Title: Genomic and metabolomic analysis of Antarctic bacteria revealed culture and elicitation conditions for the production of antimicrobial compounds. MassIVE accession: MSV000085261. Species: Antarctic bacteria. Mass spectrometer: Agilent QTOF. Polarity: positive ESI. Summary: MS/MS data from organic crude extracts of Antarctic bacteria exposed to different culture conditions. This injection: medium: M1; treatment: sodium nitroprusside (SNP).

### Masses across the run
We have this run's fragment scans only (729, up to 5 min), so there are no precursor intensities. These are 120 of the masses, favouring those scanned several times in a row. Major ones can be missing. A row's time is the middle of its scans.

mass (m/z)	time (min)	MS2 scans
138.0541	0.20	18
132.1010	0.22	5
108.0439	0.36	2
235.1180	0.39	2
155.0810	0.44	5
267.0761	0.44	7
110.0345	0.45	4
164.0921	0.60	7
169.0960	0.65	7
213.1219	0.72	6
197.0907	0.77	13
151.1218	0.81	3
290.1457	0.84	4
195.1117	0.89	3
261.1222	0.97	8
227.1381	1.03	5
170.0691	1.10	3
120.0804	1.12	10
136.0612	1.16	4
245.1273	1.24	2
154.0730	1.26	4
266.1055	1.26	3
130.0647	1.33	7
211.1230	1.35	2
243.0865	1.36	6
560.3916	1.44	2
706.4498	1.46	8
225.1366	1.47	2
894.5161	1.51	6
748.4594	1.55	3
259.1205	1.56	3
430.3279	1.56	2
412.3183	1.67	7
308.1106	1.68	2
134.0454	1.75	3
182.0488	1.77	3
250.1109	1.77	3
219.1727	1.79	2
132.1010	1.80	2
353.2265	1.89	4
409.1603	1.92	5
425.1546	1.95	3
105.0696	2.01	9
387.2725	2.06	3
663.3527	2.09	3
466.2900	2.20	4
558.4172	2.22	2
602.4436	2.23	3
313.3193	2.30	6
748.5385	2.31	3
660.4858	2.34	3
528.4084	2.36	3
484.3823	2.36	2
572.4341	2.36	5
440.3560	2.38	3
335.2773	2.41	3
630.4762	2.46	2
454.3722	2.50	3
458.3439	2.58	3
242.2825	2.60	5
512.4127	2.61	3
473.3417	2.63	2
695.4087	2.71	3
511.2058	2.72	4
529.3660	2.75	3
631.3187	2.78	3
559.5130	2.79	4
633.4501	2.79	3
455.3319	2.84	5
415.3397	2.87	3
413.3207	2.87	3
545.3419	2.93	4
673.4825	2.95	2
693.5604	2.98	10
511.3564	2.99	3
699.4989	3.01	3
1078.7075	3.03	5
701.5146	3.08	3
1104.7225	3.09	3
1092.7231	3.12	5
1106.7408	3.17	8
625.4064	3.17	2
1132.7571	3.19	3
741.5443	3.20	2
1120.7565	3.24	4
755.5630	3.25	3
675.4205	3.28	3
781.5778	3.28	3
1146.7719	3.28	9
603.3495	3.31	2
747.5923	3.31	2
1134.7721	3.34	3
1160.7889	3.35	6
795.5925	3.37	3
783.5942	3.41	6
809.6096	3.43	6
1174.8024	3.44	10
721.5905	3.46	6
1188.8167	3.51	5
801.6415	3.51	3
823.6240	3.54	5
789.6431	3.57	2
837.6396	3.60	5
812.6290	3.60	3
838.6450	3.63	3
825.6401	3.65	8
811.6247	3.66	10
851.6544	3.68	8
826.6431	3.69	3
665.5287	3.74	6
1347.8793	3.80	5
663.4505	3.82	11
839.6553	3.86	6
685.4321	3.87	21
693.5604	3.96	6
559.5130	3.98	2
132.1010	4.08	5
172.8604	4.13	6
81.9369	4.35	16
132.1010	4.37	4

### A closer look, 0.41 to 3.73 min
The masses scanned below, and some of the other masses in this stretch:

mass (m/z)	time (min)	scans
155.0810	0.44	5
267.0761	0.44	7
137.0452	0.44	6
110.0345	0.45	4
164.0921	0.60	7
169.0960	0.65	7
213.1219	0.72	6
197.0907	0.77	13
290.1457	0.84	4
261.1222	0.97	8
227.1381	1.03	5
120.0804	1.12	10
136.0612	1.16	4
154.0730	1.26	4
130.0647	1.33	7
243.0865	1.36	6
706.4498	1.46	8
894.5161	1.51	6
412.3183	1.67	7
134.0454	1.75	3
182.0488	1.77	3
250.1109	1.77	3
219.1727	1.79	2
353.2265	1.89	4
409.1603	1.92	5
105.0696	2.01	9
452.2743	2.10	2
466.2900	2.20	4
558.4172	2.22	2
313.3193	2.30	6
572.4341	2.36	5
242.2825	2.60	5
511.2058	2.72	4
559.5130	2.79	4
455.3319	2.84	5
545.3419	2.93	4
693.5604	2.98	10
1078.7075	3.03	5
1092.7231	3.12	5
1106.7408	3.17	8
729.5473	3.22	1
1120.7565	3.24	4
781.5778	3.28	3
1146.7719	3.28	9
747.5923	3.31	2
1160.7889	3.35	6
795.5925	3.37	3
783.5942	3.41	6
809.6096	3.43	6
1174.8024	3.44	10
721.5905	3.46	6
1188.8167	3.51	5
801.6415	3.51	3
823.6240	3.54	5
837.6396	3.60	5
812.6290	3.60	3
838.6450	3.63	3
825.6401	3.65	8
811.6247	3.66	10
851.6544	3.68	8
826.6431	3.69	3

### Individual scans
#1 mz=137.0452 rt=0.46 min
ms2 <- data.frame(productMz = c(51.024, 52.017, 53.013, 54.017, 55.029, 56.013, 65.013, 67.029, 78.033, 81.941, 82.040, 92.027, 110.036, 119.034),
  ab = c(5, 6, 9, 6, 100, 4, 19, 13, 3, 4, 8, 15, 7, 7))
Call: C5H4N4O, [M+H]+: Hypoxanthine or an isomer (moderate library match). Oc1ncnc2[nH]cnc12.
Peak assignments:
- 119.034 C5H3N4+ (H2O lost)
- 110.036 C4H4N3O+ (HCN lost)
- 82.040 C3H4N3+ (C2HNO lost)
- 67.029 C3H3N2+ (C2H2N2O lost)
- 65.013 C3HN2+ (C2H4N2O lost)
- 56.013 C2H2NO+ (C3H3N3 lost)
- 55.029 C2H3N2+ (C3H2N2O lost)
- 53.013 C2HN2+ (C3H4N2O lost)

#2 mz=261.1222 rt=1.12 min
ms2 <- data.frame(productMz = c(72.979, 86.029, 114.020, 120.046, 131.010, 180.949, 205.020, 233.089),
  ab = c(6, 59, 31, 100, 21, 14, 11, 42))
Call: Ion C14H17N2O3+, likely [M+H]+ of C14H16N2O3; structure open. A better scan would help confirm this.
Peak assignments:
- 233.089 C12H13N2O3+ (C2H4 lost)
- 120.046 C7H6NO+

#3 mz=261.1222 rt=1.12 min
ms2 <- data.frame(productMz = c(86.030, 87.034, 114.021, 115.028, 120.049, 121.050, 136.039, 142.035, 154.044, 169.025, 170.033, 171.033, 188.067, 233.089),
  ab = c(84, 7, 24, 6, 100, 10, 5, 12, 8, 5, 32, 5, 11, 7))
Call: Ion formula probably C14H17N2O3+. A better scan would help confirm this. Much of the strong signal is not assigned to this ion.

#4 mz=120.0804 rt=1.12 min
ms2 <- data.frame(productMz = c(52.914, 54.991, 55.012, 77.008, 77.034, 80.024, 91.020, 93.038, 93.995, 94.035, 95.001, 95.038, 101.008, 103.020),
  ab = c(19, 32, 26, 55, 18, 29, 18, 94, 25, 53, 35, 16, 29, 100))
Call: Ion formula probably C8H10N+. A better scan would help confirm this.

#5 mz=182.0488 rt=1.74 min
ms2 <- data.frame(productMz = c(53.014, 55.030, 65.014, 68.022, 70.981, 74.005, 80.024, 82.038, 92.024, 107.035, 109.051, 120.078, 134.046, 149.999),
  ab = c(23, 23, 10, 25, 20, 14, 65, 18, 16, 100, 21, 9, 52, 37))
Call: The ion is C6H8N5S+.
Peak assignments:
- 134.046 C5H4N5+ (CH4S lost)
- 109.051 C4H5N4+ (C2H3NS lost)
- 107.035 C4H3N4+ (C2H5NS lost)
- 92.024 C4H2N3+ (C2H6N2S lost)
- 82.038 C3H4N3+
- 80.024 C3H2N3+
- 74.005 C2H4NS+
- 65.014 C3HN2+
- 55.030 C2H3N2+
- 53.014 C2HN2+

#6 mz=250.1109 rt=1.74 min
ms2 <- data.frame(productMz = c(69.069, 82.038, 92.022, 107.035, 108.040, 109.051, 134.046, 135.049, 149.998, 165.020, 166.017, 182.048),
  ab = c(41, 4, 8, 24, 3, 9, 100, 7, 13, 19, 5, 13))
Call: Ion C11H16N5S+, likely [M+H]+ of C11H15N5S; structure open.
Ranked candidates for C11H15N5S [M+H]+:
- N-(3-methylbut-2-enyl)-2-methylsulfanyl-7H-purin-6-amine, CSc1nc(NCC=C(C)C)c2[nH]cnc2n1 (27%)
- none of these (73%)
Peak assignments:
- 182.048 C6H8N5S+ (C5H8 lost)
- 166.017 C5H4N5S+ (C6H12 lost)
- 134.046 C5H4N5+
- 109.051 C4H5N4+
- 107.035 C4H3N4+
- 92.022 C4H2N3+
- 82.038 C3H4N3+
- 69.069 C5H9+

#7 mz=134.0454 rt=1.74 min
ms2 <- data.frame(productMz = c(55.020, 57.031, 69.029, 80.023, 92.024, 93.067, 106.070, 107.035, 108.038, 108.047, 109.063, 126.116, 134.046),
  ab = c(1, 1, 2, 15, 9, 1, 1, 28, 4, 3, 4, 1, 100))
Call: Ion C5H4N5+, likely [M+H]+ of C5H3N5; structure open.
Peak assignments:
- 134.046 precursor
- 107.035 C4H3N4+ (HCN lost)
- 92.024 C4H2N3+ (CH2N2 lost)
- 80.023 C3H2N3+ (C2H2N2 lost)

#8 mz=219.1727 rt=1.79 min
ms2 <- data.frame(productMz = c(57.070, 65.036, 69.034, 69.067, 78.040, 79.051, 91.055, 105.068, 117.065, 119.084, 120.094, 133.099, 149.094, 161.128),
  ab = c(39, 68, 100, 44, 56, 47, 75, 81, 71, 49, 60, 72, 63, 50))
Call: The ion is C15H23O+.
Peak assignments:
- 149.094 C10H13O+ (C5H10 lost)
- 133.099 C10H13+ (C5H10O lost)
- 119.084 C9H11+
- 105.068 C8H9+
- 91.055 C7H7+
- 69.034 C4H5O+
- 57.070 C4H9+

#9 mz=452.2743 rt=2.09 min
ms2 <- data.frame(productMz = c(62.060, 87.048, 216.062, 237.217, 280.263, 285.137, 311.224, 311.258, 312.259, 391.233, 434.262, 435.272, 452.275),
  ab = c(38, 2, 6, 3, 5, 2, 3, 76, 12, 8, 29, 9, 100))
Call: Fragments are those of a lysophosphatidylethanolamine. Mass fits LPE 16:1, C21H42NO7P, as [M+H]+.
Peak assignments:
- 452.275 precursor
- 434.262 C21H41NO6P+ (H2O lost)
- 311.258 C19H35O3+
- 280.263 C18H34NO+
- 216.062 C5H15NO6P+
- 62.060 C2H8NO+

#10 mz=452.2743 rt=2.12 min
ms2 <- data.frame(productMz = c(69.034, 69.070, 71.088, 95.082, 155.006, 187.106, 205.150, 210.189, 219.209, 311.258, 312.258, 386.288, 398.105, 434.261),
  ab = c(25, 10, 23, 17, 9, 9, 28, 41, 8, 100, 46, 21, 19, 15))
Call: lysophosphatidylethanolamine; LPE 16:1; C21H42NO7P; [M+H]+.
Peak assignments:
- 434.261 C21H41NO6P+ (H2O lost)
- 311.258 C19H35O3+
- 219.209 C16H27+
- 69.070 C5H9+
- 69.034 C4H5O+

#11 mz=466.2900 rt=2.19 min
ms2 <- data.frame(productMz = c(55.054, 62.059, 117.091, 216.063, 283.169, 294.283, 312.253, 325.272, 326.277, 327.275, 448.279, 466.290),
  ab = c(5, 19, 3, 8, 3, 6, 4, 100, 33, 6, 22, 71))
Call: Level 3: LPE 17:1 | C22H44NO7P | [M+H]+.
Peak assignments:
- 466.290 precursor
- 448.279 C22H43NO6P+ (H2O lost)
- 325.272 C20H37O3+
- 312.253 C18H34NO3+
- 62.059 C2H8NO+
- 55.054 C4H7+

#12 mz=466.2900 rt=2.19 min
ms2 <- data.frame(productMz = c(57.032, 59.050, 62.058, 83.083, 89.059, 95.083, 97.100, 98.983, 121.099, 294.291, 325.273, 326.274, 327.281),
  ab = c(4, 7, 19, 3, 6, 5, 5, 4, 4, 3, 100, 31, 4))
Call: Lipid: LPE 17:1 (C22H44NO7P, [M+H]+).
Peak assignments:
- 325.273 C20H37O3+
- 97.100 C7H13+
- 89.059 C4H9O2+
- 62.058 C2H8NO+
- 59.050 C3H7O+

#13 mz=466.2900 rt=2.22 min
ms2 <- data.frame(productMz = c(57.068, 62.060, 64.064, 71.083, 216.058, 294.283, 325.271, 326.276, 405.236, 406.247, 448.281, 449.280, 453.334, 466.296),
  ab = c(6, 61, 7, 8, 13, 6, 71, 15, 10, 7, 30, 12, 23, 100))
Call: Lipid: LPE 17:1 (C22H44NO7P, [M+H]+).
Peak assignments:
- 466.296 precursor
- 448.281 C22H43NO6P+ (H2O lost)
- 405.236 C20H38O6P+ (C2H7NO lost)
- 325.271 C20H37O3+
- 62.060 C2H8NO+
- 57.068 C4H9+

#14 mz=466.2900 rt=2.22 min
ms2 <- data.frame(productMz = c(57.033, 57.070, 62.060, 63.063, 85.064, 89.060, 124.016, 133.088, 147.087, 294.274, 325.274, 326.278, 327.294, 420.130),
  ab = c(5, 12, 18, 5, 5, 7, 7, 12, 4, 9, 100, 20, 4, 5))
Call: Lipid: LPE 17:1 (C22H44NO7P, [M+H]+). Double-bond position and branching are not determined.
Peak assignments:
- 325.274 C20H37O3+
- 89.060 C4H9O2+
- 85.064 C5H9O+
- 62.060 C2H8NO+
- 57.070 C4H9+
- 57.033 C3H5O+

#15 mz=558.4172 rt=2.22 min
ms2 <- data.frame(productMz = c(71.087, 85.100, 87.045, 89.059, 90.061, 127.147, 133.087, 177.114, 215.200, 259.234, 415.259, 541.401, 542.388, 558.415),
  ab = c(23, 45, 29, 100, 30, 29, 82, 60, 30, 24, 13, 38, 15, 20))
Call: The ion is C27H60NO10+.
Peak assignments:
- 558.415 precursor
- 542.388 C26H56NO10+ (CH4 lost)
- 215.200 C13H27O2+
- 127.147 C9H19+
- 89.059 C4H9O2+
- 87.045 C4H7O2+
- 85.100 C6H13+

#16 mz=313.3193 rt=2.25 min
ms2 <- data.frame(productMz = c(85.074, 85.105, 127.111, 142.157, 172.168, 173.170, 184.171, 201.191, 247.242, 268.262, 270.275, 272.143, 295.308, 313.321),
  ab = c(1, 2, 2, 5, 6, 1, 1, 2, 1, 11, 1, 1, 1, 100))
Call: Ion C19H41N2O+, likely [M+H]+ of C19H40N2O; structure open. A better scan would help confirm this.
Ranked candidates for C19H40N2O [M+H]+:
- CCCCCCCCNCCC(=O)NCCCCCCCC (in silico) (14%)
- none of these (86%)
Peak assignments:
- 313.321 precursor
- 295.308 C19H39N2+ (H2O lost)
- 268.262 C17H34NO+ (C2H7N lost)
- 172.168 C10H22NO+
- 127.111 C8H15O+

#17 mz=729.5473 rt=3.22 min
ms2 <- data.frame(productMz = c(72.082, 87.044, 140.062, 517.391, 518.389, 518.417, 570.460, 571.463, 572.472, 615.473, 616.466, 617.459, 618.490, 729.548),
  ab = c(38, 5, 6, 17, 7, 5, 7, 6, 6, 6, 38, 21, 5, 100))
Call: Low-mass fragments fit 87.044 C4H7O2+, 72.082 C4H10N+.

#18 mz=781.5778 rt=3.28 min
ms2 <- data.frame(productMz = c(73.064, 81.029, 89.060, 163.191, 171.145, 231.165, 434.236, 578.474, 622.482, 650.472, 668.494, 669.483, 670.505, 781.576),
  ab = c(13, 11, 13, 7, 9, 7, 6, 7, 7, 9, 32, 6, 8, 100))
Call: Low-mass fragments fit 89.060 C4H9O2+.

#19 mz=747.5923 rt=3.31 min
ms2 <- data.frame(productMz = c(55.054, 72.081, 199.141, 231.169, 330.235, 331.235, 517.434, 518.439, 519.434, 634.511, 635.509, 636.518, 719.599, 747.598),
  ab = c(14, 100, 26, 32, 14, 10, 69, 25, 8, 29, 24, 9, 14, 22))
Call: Losses from the precursor: CO to 719.599. Low-mass fragments fit 72.081 C4H10N+, 55.054 C4H7+.

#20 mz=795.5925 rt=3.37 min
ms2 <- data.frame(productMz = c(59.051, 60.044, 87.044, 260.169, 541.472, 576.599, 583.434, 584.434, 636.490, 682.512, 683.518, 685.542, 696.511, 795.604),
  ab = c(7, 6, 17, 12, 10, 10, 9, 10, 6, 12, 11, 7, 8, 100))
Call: Low-mass fragments fit 87.044 C4H7O2+, 60.044 C2H6NO+.

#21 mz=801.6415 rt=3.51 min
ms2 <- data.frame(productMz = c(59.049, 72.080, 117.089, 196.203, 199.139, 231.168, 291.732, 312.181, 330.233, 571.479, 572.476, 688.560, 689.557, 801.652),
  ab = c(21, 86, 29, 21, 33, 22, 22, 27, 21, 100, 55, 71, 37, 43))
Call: Low-mass fragments fit 72.080 C4H10N+, 59.049 C3H7O+.

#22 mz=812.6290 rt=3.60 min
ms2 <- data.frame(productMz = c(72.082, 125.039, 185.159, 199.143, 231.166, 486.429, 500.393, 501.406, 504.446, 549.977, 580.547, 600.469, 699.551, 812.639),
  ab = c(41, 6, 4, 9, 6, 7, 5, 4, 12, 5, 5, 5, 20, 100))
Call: Low-mass fragments fit 72.082 C4H10N+.

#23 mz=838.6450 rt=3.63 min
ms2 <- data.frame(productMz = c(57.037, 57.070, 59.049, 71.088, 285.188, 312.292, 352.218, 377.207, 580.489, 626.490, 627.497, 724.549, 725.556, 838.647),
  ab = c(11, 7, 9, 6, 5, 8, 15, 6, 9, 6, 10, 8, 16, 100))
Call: Low-mass fragments fit 59.049 C3H7O+, 57.070 C4H9+.

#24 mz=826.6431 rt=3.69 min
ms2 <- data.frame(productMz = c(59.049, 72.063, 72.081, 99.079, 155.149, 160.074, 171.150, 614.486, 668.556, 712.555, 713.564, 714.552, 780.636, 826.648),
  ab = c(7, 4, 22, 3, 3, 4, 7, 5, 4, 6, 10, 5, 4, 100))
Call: Losses from the precursor: CH2O2 to 780.636. Low-mass fragments fit 171.150 C9H19N2O+, 72.081 C4H10N+, 59.049 C3H7O+.

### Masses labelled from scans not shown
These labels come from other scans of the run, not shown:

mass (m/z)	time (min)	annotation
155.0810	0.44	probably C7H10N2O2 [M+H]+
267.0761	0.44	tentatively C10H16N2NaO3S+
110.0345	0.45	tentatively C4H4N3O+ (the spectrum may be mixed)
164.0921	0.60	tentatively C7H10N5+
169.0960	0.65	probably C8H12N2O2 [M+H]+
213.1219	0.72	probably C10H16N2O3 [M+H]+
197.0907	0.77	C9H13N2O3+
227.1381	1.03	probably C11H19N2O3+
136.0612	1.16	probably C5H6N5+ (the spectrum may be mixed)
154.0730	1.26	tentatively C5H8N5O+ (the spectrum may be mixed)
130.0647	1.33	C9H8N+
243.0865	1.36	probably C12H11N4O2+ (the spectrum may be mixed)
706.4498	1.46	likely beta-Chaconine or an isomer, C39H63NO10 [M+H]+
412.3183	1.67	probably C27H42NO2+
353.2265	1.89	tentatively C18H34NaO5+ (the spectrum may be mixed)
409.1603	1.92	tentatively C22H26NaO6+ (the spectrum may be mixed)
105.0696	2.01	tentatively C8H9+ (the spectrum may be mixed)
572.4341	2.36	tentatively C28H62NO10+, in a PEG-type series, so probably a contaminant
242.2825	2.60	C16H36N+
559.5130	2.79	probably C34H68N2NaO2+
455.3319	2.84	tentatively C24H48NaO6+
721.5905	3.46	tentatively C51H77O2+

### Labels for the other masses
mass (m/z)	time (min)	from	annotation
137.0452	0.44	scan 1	tentatively Hypoxanthine or an isomer, C5H4N4O [M+H]+
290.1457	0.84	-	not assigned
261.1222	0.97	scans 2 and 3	probably C14H16N2O3 [M+H]+
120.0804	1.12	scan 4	tentatively C8H10N+
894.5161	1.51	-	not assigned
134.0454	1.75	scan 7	probably C5H3N5 [M+H]+
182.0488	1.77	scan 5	C6H8N5S+
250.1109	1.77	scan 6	probably C11H15N5S [M+H]+
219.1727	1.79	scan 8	C15H23O+
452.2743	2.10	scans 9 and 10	LPE 16:1, C21H42NO7P [M+H]+
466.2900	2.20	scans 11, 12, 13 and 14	LPE 17:1, C22H44NO7P [M+H]+
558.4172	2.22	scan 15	C27H60NO10+
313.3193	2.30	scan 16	probably C19H40N2O [M+H]+
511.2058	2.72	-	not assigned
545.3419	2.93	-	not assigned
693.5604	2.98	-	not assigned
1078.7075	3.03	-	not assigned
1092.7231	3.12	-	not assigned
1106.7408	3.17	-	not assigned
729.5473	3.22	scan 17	not assigned
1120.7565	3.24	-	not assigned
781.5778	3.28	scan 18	not assigned
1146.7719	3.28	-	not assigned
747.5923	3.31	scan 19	not assigned
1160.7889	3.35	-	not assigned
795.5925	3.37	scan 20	not assigned
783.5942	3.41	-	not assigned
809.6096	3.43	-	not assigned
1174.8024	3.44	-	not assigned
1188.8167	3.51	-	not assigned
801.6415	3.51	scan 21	not assigned
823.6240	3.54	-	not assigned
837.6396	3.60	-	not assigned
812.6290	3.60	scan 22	not assigned
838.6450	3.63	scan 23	not assigned
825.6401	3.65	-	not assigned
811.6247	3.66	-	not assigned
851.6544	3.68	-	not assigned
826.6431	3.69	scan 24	not assigned